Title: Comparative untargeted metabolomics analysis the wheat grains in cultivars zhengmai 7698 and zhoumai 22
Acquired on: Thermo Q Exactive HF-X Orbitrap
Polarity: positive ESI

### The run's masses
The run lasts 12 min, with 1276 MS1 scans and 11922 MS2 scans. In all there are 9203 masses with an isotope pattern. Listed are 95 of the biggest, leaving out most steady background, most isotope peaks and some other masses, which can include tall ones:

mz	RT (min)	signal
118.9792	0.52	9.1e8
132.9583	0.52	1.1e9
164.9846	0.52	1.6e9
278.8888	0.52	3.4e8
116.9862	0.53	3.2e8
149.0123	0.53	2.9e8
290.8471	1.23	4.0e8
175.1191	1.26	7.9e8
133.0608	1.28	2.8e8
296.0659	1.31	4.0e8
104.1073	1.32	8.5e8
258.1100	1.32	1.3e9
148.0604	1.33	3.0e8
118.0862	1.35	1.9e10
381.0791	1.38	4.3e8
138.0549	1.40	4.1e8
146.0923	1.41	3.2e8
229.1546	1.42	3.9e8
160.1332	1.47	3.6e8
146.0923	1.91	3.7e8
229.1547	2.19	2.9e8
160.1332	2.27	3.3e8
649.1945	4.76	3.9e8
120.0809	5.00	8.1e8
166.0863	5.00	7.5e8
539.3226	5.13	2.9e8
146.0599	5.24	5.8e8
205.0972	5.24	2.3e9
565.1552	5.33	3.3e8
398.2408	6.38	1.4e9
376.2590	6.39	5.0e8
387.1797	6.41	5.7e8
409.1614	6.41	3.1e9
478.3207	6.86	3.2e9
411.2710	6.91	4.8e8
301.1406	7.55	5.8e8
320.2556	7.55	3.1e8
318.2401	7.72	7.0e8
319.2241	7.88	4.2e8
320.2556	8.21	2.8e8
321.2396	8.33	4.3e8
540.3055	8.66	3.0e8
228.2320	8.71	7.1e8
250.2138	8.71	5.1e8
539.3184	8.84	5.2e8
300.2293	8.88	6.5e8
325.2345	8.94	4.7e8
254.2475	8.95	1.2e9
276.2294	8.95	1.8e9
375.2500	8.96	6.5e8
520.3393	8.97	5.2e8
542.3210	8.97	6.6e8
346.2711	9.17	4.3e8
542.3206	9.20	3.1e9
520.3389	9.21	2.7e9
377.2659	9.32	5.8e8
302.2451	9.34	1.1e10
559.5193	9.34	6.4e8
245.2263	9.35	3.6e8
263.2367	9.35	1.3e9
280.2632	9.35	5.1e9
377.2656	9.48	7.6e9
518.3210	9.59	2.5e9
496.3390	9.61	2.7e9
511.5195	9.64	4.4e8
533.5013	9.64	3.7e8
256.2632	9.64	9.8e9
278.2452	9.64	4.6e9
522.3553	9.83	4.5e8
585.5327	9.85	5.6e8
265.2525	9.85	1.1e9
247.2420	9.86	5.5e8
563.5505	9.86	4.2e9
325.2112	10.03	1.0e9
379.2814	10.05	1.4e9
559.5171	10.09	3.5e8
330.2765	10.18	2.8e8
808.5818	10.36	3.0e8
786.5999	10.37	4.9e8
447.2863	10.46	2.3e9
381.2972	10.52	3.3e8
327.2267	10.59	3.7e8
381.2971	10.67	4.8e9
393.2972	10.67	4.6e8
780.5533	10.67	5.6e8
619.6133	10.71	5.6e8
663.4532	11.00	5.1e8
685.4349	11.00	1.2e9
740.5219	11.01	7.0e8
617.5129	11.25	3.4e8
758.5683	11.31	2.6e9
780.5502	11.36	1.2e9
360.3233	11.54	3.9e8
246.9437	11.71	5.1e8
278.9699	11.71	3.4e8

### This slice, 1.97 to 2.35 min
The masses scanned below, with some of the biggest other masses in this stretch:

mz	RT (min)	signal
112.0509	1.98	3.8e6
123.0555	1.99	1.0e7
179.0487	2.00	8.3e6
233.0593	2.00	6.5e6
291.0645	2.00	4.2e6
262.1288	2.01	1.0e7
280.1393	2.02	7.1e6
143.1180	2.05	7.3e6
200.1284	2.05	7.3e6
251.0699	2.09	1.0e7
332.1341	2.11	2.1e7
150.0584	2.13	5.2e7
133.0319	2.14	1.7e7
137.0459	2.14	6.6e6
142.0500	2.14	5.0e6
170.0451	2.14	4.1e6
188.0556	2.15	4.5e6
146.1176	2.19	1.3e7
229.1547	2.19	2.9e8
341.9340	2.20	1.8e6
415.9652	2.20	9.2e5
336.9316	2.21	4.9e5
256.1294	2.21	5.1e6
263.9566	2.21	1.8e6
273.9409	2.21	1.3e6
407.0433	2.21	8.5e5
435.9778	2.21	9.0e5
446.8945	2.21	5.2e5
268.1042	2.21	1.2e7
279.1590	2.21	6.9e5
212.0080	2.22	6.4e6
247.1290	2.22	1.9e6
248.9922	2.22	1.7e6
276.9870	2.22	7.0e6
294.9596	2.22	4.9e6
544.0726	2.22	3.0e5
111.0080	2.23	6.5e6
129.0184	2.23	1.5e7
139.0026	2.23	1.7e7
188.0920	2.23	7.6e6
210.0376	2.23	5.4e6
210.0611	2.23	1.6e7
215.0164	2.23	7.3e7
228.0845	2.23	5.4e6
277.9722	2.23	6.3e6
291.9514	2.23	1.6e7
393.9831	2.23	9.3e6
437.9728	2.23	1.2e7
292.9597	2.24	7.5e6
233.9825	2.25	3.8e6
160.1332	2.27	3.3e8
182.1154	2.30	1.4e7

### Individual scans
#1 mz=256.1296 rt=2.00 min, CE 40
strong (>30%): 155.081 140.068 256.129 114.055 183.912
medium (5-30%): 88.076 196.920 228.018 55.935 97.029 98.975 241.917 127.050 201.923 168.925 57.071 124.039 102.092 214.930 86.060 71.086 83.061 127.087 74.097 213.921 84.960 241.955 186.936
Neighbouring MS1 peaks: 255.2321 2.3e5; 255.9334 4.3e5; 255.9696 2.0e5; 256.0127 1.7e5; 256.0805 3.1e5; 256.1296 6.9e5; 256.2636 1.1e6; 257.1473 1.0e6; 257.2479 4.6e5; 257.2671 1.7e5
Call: Composition C11H18N3O4+; not identified further. A better scan would help confirm this. The spectrum may be mixed.

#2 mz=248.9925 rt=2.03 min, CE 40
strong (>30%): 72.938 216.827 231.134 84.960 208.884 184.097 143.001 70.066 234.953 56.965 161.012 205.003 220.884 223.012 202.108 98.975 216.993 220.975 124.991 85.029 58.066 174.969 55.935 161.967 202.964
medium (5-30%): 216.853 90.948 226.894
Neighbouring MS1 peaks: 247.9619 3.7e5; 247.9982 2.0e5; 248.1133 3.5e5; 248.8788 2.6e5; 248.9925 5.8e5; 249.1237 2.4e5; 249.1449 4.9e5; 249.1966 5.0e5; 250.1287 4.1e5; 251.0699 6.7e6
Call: Losses from the precursor: CO2 to 205.003. Small ions: 85.029 C4H5O2+. The spectrum may be mixed.

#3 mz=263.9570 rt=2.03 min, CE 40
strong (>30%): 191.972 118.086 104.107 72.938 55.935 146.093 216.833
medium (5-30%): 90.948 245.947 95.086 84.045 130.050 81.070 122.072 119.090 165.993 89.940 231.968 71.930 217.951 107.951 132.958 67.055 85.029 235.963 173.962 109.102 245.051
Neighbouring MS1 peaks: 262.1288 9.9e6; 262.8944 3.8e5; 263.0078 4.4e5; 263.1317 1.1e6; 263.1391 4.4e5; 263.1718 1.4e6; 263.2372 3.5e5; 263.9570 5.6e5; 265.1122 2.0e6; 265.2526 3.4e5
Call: Likely inorganic or metal-containing ion. The spectrum may be mixed.

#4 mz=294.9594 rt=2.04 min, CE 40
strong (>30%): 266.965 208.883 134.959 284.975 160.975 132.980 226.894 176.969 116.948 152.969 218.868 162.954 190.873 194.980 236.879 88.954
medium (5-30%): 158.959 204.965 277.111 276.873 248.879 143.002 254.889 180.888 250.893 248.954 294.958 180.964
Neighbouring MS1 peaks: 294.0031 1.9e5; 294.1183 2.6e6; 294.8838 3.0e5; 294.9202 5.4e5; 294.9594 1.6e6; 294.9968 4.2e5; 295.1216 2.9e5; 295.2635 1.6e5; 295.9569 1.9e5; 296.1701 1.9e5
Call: Likely inorganic or metal-containing ion. The spectrum may be mixed.

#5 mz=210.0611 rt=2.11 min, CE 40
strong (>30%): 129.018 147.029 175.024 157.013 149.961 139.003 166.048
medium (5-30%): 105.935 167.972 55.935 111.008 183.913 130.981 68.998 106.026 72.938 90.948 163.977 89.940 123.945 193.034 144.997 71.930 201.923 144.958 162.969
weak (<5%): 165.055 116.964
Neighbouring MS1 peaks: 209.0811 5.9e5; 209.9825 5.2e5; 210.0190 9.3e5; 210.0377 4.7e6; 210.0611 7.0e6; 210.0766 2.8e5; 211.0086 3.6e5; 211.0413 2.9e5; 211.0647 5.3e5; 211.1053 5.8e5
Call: Tentatively Citric acid, O=C(O)CC(O)(CC(=O)O)C(=O)O or a related isomer (C6H8O7, [M+NH4]+). The spectrum may be mixed.
Peaks:
68.998: C3HO2+
111.008: C5H3O3+
129.018: C5H5O4+
147.029: C5H7O5+ (CH5NO2 lost)
157.013: C6H5O5+ (2 H2O + NH3 lost)
175.024: C6H7O6+ (H2O + NH3 lost)
193.034: C6H9O7+ (NH3 lost)
Chance of each structure for C6H8O7 [M+NH4]+:
Citric acid, O=C(O)CC(O)(CC(=O)O)C(=O)O 0.26
none of these 0.74

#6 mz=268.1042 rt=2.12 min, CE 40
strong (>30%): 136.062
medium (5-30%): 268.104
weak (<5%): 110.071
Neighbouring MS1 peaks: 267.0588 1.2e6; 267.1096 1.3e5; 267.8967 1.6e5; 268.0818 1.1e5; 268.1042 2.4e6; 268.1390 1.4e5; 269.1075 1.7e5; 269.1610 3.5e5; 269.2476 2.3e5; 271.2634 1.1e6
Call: Likely Adenosine, Nc1ncnc2c1ncn2C1OC(CO)C(O)C1O or a close isomer (C10H13N5O4, [M+H]+).
Peaks:
136.062: C5H6N5+ (C5H8O4 lost)
268.104: C10H14N5O4+ (precursor)
Chance of each structure for C10H13N5O4 [M+H]+:
Adenosine, Nc1ncnc2c1ncn2C1OC(CO)C(O)C1O 0.45
none of these 0.55

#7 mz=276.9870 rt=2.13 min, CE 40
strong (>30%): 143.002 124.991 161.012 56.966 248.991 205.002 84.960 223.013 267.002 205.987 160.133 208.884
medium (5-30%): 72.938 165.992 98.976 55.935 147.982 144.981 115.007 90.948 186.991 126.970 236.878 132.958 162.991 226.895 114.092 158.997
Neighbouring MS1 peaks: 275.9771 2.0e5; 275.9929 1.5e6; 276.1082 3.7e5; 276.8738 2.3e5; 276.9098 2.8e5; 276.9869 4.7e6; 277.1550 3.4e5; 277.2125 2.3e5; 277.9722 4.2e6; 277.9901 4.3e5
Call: Likely calcium adduct ion: CaC7H9O9+.

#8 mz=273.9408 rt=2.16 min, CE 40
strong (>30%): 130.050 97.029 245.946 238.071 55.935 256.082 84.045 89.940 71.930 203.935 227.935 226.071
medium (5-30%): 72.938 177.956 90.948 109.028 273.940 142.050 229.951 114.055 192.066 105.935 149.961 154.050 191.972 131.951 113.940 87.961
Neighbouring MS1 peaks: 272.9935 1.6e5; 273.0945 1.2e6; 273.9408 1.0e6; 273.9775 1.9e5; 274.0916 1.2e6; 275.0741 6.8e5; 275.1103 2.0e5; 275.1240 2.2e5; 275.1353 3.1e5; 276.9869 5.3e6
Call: Likely inorganic or metal-containing ion. The spectrum may be mixed.

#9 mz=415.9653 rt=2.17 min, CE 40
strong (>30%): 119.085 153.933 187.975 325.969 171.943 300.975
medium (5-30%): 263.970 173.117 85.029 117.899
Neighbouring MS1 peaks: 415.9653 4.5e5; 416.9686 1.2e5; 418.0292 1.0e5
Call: Likely inorganic or metal-containing ion.

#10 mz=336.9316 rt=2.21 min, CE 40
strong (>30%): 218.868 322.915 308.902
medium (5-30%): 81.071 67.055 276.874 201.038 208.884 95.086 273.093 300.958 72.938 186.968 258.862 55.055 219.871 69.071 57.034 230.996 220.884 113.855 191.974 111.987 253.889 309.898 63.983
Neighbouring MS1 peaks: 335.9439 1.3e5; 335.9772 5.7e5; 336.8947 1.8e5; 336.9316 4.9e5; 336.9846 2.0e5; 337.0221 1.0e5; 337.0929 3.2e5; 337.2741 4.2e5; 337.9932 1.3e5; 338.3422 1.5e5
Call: Likely inorganic or metal-containing ion. The spectrum may be mixed.

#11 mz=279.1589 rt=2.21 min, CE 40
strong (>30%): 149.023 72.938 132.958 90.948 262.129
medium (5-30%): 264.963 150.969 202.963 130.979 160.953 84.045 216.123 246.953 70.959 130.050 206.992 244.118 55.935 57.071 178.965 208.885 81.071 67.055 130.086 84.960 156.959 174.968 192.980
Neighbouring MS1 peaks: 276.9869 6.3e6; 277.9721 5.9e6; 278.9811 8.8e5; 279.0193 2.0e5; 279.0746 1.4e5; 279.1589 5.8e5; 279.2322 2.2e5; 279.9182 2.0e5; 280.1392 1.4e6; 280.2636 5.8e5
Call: Best ion formula, uncertain: C16H23O4+. Some main peaks are unassigned, so the spectrum may be mixed. The spectrum may be mixed.

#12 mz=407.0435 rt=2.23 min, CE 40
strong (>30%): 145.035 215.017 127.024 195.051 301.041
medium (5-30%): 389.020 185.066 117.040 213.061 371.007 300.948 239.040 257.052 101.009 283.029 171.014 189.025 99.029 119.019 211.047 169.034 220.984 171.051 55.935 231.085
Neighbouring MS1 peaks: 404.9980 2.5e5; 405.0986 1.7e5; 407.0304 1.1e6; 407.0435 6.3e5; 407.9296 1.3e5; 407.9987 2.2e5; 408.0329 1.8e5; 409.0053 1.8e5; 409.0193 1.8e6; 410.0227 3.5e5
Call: Elutes with scan 5, and together they fit one molecule, C6H8O7, as [M+NH4]+ there and [2M+Na]+ here. So this ion is probably C12H16NaO14+.
Peaks:
169.034: C4H9O7+
185.066: C5H13O7+
195.051: C6H11O7+
213.061: C6H13O8+ (C6H3NaO6 lost)
215.017: C6H8NaO7+ (C6H8O7 lost)
239.040: C7H11O9+ (C5H5NaO5 lost)
257.052: C7H13O10+ (C5H3NaO4 lost)
283.029: C8H11O11+ (C4H5NaO3 lost)
301.041: C8H13O12+ (C4H3NaO2 lost)

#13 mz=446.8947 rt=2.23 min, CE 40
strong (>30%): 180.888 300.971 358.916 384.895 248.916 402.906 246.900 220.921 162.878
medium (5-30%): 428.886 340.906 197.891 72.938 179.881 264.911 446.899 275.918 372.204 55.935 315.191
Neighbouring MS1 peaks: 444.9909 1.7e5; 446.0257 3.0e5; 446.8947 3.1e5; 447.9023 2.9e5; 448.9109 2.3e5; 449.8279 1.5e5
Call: Likely inorganic or metal-containing ion.

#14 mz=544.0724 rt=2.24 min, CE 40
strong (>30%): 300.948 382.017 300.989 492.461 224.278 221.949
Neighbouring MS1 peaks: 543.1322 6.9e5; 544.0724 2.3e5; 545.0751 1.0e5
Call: Likely inorganic or metal-containing ion. A better scan would help confirm this.

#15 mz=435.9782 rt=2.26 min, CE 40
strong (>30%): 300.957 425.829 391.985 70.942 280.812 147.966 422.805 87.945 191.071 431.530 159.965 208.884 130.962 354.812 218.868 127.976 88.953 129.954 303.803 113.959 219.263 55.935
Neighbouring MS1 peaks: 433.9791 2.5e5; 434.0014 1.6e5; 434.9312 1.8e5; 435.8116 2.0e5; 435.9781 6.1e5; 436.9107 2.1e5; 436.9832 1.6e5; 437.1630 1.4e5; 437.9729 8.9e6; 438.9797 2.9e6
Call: Likely inorganic or metal-containing ion.

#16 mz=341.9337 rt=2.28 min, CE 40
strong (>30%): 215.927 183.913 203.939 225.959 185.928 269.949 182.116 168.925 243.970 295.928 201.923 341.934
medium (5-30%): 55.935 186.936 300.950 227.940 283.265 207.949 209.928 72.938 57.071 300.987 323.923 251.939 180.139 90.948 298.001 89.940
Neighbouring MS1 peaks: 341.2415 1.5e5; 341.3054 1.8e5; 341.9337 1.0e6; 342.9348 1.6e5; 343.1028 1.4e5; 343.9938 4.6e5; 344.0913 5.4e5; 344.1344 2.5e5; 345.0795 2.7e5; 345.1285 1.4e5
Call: Likely inorganic or metal-containing ion.

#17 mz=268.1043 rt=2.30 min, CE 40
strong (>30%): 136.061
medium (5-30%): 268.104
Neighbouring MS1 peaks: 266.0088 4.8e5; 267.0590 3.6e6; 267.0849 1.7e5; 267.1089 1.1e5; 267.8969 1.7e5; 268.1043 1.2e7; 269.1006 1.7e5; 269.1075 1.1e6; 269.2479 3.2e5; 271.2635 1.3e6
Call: [M+H]+ of C10H13N5O4, probably Adenosine, Nc1ncnc2c1ncn2C1OC(CO)C(O)C1O.
Chance of each structure for C10H13N5O4 [M+H]+:
Adenosine, Nc1ncnc2c1ncn2C1OC(CO)C(O)C1O 0.75
none of these 0.25

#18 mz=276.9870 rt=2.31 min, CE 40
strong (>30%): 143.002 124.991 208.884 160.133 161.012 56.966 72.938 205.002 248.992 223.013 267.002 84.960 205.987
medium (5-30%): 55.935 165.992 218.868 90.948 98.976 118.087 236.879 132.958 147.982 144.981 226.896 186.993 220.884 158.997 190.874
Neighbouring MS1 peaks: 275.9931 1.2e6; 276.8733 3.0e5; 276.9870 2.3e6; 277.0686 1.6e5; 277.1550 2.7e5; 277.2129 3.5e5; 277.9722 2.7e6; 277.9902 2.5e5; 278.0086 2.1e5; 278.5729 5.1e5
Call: Likely calcium adduct ion: CaC7H9O9+. A better scan would help confirm this.

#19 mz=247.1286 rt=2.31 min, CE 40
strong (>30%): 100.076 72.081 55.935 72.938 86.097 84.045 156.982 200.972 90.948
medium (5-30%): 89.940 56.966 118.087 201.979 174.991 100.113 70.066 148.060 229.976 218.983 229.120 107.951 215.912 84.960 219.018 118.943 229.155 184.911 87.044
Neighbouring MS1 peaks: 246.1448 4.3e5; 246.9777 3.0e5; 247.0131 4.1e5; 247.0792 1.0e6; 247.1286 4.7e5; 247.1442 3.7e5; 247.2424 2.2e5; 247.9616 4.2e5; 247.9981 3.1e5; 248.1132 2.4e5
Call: Best ion formula, uncertain: C10H19N2O5+. The spectrum may be mixed.

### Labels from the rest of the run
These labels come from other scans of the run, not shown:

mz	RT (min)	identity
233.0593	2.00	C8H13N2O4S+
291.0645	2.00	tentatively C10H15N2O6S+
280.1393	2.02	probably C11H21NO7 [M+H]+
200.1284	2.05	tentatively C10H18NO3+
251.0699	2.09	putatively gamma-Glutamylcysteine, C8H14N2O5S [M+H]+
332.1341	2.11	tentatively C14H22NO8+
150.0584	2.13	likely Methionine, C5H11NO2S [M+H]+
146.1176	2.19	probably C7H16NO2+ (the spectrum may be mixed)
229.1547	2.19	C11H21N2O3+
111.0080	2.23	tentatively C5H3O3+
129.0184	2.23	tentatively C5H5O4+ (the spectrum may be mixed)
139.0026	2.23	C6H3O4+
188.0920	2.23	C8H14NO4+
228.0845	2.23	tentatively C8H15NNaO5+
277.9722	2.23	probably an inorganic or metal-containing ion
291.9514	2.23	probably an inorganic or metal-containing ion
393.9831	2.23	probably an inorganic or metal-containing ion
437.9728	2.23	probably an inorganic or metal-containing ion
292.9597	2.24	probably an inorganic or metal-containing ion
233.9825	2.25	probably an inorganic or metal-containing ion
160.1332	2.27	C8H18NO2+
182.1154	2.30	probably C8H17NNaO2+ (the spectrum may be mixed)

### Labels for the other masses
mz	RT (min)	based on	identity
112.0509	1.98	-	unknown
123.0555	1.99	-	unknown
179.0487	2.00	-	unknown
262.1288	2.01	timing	probably [M+H-H2O]+ of the molecule that gives 280.1393 (C11H21NO7)
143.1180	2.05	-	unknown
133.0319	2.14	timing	probably [M+H-NH3]+ of the molecule that gives 150.0584 (likely Methionine)
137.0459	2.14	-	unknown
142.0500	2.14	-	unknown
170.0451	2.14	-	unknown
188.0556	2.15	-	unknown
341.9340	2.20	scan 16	probably an inorganic or metal-containing ion
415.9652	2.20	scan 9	probably an inorganic or metal-containing ion
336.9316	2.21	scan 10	probably an inorganic or metal-containing ion
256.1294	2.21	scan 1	probably C11H18N3O4+ (the spectrum may be mixed)
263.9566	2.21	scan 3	probably an inorganic or metal-containing ion
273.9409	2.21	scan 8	probably an inorganic or metal-containing ion
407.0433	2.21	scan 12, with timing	probably [2M+Na]+ of the molecule that gives 210.0611 (tentatively Citric acid or an isomer)
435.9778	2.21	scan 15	probably an inorganic or metal-containing ion
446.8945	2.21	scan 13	probably an inorganic or metal-containing ion
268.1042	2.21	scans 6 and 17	likely Adenosine or an isomer, C10H13N5O4 [M+H]+
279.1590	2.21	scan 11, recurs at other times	tentatively C16H23O4+ (the spectrum may be mixed) (perhaps background, or a peak's tail)
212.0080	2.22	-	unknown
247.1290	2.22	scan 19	tentatively C10H19N2O5+ (the spectrum may be mixed)
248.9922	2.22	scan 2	unknown
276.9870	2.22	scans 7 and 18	probably a calcium adduct ion
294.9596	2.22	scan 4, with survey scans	probably an isotope peak of 292.9597
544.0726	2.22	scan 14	probably an inorganic or metal-containing ion
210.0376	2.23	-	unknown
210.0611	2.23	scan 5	tentatively Citric acid or an isomer, C6H8O7 [M+NH4]+ (the spectrum may be mixed)
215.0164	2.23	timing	probably [M+Na]+ of the molecule that gives 210.0611 (tentatively Citric acid or an isomer)

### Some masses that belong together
- At 2.02 min, 2 masses probably come from one molecule, C11H21NO7: 280.1393 [M+H]+ and 262.1288 [M+H-H2O]+.
- At 2.13 min, 2 masses probably come from one molecule, likely Methionine (C5H11NO2S): 150.0584 [M+H]+ and 133.0319 [M+H-NH3]+.
- At 2.23 min, 3 masses probably come from one molecule, tentatively Citric acid or an isomer (C6H8O7): 210.0611 [M+NH4]+, 215.0164 [M+Na]+ and 407.0433 [2M+Na]+.